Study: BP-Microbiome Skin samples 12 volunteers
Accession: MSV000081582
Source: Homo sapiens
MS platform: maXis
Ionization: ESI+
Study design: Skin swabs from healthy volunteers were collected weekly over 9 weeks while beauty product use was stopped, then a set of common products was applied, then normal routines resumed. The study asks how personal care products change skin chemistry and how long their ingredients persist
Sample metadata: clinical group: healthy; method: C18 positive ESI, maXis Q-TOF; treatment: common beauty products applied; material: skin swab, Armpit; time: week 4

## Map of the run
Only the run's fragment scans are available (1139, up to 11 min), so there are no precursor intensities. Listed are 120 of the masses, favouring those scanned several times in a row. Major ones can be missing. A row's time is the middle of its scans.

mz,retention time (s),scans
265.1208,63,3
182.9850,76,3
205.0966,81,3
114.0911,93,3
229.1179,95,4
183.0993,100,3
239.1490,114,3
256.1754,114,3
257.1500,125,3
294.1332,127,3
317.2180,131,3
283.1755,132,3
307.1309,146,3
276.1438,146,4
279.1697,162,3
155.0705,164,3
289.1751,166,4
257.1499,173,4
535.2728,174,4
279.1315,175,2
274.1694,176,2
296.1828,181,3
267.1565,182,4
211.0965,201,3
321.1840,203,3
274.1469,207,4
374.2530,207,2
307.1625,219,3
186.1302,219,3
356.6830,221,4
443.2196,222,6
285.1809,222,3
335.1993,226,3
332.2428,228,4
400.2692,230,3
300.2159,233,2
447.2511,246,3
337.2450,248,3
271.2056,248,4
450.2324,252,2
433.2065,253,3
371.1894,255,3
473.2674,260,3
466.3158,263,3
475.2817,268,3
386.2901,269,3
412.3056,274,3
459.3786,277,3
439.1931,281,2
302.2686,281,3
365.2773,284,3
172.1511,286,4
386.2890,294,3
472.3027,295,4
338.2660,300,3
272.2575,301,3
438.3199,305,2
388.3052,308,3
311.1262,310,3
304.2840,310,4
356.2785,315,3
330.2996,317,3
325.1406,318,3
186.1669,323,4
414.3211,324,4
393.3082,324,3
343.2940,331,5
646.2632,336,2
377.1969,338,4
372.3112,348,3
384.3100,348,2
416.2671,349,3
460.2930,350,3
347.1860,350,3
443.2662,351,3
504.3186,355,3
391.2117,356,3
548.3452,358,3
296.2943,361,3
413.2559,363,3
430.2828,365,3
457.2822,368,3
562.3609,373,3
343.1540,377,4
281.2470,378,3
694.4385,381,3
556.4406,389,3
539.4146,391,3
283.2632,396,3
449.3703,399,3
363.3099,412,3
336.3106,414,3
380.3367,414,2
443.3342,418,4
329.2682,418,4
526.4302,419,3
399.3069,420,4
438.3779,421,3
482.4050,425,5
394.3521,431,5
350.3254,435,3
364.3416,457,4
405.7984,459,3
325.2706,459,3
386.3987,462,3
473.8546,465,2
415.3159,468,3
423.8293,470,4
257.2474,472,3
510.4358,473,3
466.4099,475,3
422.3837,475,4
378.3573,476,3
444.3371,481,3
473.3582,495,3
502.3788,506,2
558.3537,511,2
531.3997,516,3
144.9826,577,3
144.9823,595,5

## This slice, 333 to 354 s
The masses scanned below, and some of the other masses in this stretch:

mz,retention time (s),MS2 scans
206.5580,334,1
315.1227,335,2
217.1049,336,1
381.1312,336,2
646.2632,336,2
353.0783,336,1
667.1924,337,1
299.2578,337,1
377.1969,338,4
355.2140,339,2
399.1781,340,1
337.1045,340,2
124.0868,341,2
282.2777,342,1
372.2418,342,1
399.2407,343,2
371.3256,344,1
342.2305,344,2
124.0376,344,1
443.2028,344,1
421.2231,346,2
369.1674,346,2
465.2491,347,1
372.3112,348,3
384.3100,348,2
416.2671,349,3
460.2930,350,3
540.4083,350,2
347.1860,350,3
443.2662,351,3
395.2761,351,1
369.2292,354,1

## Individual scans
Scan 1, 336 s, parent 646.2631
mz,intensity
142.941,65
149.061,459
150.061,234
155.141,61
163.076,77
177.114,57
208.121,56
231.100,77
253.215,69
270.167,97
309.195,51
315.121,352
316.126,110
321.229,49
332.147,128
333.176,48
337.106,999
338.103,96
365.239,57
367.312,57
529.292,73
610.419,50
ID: Likely Diethylene glycol dibenzoate, O=C(OCCOCCOC(=O)c1ccccc1)c1ccccc1 (C18H18O5, [2M+NH4]+). Another ion of the same compound would help confirm this. (p = 0.76)

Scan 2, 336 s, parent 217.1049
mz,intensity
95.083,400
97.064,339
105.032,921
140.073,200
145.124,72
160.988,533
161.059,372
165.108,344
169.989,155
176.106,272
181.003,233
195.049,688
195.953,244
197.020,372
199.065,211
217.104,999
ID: Best ion formula, uncertain: C6H13N6O3+. This scan alone may not settle the call.

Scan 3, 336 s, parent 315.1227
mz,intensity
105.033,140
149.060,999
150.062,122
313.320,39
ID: Comes out with scan 1, and together they fit one molecule, C18H18O5, as [2M+NH4]+ there and [M+H]+ here. Likely Diethylene glycol dibenzoate, O=C(OCCOCCOC(=O)c1ccccc1)c1ccccc1 (C18H18O5, [M+H]+). This scan alone may not settle the call. (p = 0.87).
Candidates for C18H18O5 [M+H]+, with the chance of each: Diethylene glycol dibenzoate, O=C(OCCOCCOC(=O)c1ccccc1)c1ccccc1: 87% | something else: 13%

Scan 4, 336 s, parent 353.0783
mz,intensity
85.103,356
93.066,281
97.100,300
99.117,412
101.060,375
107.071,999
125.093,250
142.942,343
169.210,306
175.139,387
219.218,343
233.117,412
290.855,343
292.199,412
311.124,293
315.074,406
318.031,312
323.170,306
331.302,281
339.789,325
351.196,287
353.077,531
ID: Best ion formula, uncertain: C18H18KO5+. Another ion of the same compound would help confirm this. Some main peaks are unassigned, so the spectrum may be mixed.

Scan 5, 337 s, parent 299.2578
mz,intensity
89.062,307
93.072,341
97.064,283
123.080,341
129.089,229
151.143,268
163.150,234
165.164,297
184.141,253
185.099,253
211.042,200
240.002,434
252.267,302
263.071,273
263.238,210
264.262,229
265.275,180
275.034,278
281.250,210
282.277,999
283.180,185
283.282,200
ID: Mass differences fit 2 H2O to 263.238. Assigned ions: 263.238 C18H31O+, 165.164 C12H21+, 123.080 C8H11O+, 97.064 C6H9O+. Best ion formula, uncertain: C18H35O3+. Some main peaks are unassigned, so the spectrum may be mixed.

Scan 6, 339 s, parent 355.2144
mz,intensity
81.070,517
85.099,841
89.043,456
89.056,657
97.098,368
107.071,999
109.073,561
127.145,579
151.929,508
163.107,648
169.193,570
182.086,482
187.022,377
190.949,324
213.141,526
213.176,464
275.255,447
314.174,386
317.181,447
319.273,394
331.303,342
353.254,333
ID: Tentatively 2-(2-dodecoxyethoxy)ethyl hydrogen sulfate, CCCCCCCCCCCCOCCOCCOS(=O)(=O)O or a related isomer (C16H34O6S, [M+H]+). Some main peaks are unassigned, so the spectrum may be mixed.

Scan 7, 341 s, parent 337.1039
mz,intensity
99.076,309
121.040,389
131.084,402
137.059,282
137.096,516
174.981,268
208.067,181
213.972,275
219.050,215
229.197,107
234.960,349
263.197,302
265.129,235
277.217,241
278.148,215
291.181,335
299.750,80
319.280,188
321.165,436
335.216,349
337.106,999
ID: Comes out with scan 1, and the two masses fit one molecule, C18H18O5, as [2M+NH4]+ there and [M+Na]+ here. That would make the ion C18H18NaO5+.

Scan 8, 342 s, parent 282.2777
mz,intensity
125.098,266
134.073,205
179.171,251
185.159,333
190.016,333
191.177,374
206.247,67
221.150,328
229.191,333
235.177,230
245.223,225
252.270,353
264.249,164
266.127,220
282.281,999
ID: Best ion formula, uncertain: C18H36NO+. This scan alone may not settle the call. Some main peaks are unassigned, so the spectrum may be mixed.

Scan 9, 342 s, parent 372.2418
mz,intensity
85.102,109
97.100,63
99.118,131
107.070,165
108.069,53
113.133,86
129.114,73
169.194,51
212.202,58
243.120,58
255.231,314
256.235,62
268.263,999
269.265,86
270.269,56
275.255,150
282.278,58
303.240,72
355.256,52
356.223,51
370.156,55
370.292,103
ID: Elutes with scan 6, and together they fit one molecule, C16H34O6S, as [M+H]+ there and [M+NH4]+ here. Without that clue: Low-mass fragments fit 113.133 C8H17+, 107.070 C4H11O3+, 99.118 C7H15+, 97.100 C7H13+, 85.102 C6H13+. No confident formula. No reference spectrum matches.

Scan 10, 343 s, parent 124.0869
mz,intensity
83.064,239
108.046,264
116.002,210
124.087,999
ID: Ion formula C6H10N3+; adduct and structure open. This scan alone may not settle the call.

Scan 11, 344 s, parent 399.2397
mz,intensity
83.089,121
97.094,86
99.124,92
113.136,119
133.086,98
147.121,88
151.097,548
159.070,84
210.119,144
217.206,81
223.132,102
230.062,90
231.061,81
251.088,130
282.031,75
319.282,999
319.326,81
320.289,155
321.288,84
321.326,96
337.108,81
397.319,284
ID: Mass differences fit SO3 to 319.282. No confident formula. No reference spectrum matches.

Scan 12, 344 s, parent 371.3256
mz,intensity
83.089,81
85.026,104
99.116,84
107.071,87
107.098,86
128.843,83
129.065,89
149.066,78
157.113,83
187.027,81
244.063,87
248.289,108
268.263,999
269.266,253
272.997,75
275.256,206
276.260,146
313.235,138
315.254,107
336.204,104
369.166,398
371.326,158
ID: Low-mass fragments fit 99.116 C7H15+. No confident formula. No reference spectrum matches.

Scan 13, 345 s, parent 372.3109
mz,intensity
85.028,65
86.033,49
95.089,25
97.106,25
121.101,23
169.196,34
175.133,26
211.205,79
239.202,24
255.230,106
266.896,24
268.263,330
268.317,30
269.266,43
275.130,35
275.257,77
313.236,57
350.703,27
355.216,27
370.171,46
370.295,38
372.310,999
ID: Mass differences fit C3H9N to 313.236. Assigned product ions: 268.263 C17H34NO+, 255.230 C16H31O2+. Best ion formula, uncertain: C21H42NO4+. (p = 0.78)

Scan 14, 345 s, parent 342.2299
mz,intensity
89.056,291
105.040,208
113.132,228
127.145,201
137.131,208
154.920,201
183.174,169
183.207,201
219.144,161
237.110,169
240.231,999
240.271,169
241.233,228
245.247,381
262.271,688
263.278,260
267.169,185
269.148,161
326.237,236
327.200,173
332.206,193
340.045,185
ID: Mass differences fit SO3 to 262.271. Low-mass fragments fit 113.132 C8H17+. No confident formula. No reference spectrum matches.

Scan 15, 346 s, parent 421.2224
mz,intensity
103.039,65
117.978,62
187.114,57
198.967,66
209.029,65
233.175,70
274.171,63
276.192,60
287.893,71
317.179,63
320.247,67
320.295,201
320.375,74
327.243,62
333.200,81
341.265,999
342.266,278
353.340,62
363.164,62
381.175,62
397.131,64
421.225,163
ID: Mass differences fit SO3 to 341.265. Low-mass fragments fit 103.039 C4H7O3+. No confident formula. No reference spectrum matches.

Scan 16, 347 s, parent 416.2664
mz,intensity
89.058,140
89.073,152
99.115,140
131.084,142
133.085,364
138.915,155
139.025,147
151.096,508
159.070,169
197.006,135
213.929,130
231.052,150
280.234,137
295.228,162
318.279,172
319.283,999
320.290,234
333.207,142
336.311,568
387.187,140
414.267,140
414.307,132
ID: Mass differences fit SO3 to 336.311. Low-mass fragments fit 99.115 C7H15+, 89.058 C4H9O2+. No confident formula. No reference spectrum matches.

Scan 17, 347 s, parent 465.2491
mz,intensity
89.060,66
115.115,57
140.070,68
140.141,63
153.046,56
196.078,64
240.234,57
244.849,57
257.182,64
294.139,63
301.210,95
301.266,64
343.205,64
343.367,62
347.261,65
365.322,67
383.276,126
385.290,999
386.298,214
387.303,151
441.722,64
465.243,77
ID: Mass differences fit SO3 to 385.290. Low-mass fragments fit 89.060 C4H9O2+. No confident formula. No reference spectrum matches.

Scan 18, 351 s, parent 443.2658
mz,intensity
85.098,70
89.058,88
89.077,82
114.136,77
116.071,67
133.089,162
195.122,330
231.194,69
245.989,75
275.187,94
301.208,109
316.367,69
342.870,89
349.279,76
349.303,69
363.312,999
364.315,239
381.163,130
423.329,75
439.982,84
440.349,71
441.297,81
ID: Low-mass fragments fit 116.071 C5H10NO2+. No confident formula. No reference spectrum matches.

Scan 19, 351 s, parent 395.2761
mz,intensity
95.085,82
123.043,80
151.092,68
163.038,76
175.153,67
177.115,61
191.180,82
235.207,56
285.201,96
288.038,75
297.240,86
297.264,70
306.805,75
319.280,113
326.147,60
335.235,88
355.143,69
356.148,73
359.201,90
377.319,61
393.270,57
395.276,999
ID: Best ion formula, uncertain: C21H40NaO5+. Another ion of the same compound would help confirm this.

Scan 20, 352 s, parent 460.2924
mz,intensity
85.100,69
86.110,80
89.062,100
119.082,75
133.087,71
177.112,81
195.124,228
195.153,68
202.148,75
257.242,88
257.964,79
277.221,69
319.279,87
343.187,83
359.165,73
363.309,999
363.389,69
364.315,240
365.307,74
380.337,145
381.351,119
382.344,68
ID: Mass differences fit SO3 to 380.337. Low-mass fragments fit 85.100 C6H13+. No confident formula. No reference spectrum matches.

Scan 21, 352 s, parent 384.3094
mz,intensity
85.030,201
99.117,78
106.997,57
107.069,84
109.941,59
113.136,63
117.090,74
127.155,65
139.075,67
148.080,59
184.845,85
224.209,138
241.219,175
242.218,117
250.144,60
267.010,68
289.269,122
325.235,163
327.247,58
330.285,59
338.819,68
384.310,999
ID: Mass differences fit C3H9N to 325.235. Best ion formula, uncertain: C22H42NO4+. This scan alone may not settle the call.

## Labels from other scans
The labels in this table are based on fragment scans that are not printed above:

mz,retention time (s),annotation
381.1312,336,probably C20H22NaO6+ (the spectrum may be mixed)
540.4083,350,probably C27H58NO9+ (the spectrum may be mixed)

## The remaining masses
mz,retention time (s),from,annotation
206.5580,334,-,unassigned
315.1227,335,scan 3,"likely Diethylene glycol dibenzoate, C18H18O5 [M+H]+, usually a lab contaminant"
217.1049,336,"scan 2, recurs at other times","tentatively C6H13N6O3+ (perhaps background, or a peak's tail)"
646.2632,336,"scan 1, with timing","probably [2M+NH4]+ of the molecule that gives 315.1227 (likely Diethylene glycol dibenzoate), usually a lab contaminant"
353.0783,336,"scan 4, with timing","probably [M+K]+ of the molecule that gives 315.1227 (likely Diethylene glycol dibenzoate), usually a lab contaminant"
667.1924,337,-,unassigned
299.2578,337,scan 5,tentatively C18H35O3+ (the spectrum may be mixed)
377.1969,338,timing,"probably [M+Na]+ of the molecule that gives 355.2140 (tentatively 2-(2-dodecoxyethoxy)ethyl hydrogen sulfate or an isomer), usually a lab contaminant"
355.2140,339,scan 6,"tentatively 2-(2-dodecoxyethoxy)ethyl hydrogen sulfate or an isomer, C16H34O6S [M+H]+ (the spectrum may be mixed), usually a lab contaminant"
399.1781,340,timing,"probably [M+2Na-H]+ of the molecule that gives 355.2140 (tentatively 2-(2-dodecoxyethoxy)ethyl hydrogen sulfate or an isomer), usually a lab contaminant"
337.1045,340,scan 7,probably C18H18NaO5+ (the spectrum may be mixed)
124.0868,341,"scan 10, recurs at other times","probably C6H10N3+ (perhaps background, or a peak's tail)"
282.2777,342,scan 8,tentatively C18H36NO+ (the spectrum may be mixed)
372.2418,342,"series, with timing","probably [M+NH4]+ of the molecule that gives 355.2140 (tentatively 2-(2-dodecoxyethoxy)ethyl hydrogen sulfate or an isomer), usually a lab contaminant"
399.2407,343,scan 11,unassigned
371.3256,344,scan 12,unassigned
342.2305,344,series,"likely an ethoxylated polymer, one of a series 44.026 Da apart in neutral mass"
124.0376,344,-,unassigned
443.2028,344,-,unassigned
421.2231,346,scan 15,unassigned
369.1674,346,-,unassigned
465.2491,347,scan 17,unassigned
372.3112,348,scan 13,tentatively C21H42NO4+
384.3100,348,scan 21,tentatively C22H42NO4+
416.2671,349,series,"likely an ethoxylated polymer, one of a series 44.026 Da apart in neutral mass"
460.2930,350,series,"likely an ethoxylated polymer, one of a series 44.026 Da apart in neutral mass"
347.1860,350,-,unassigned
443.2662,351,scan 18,unassigned
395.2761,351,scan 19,tentatively C21H40NaO5+
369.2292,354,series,"likely an ethoxylated polymer, one of a series 44.026 Da apart in neutral mass"

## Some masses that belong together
- At 335 s, 3 masses probably come from one molecule, likely Diethylene glycol dibenzoate (C18H18O5), usually a lab contaminant: 315.1227 [M+H]+, 353.0783 [M+K]+ and 646.2632 [2M+NH4]+.
- At 339 s, 4 masses probably come from one molecule, tentatively 2-(2-dodecoxyethoxy)ethyl hydrogen sulfate or an isomer (C16H34O6S), usually a lab contaminant: 355.2140 [M+H]+, 377.1969 [M+Na]+, 372.2418 [M+NH4]+ and 399.1781 [M+2Na-H]+.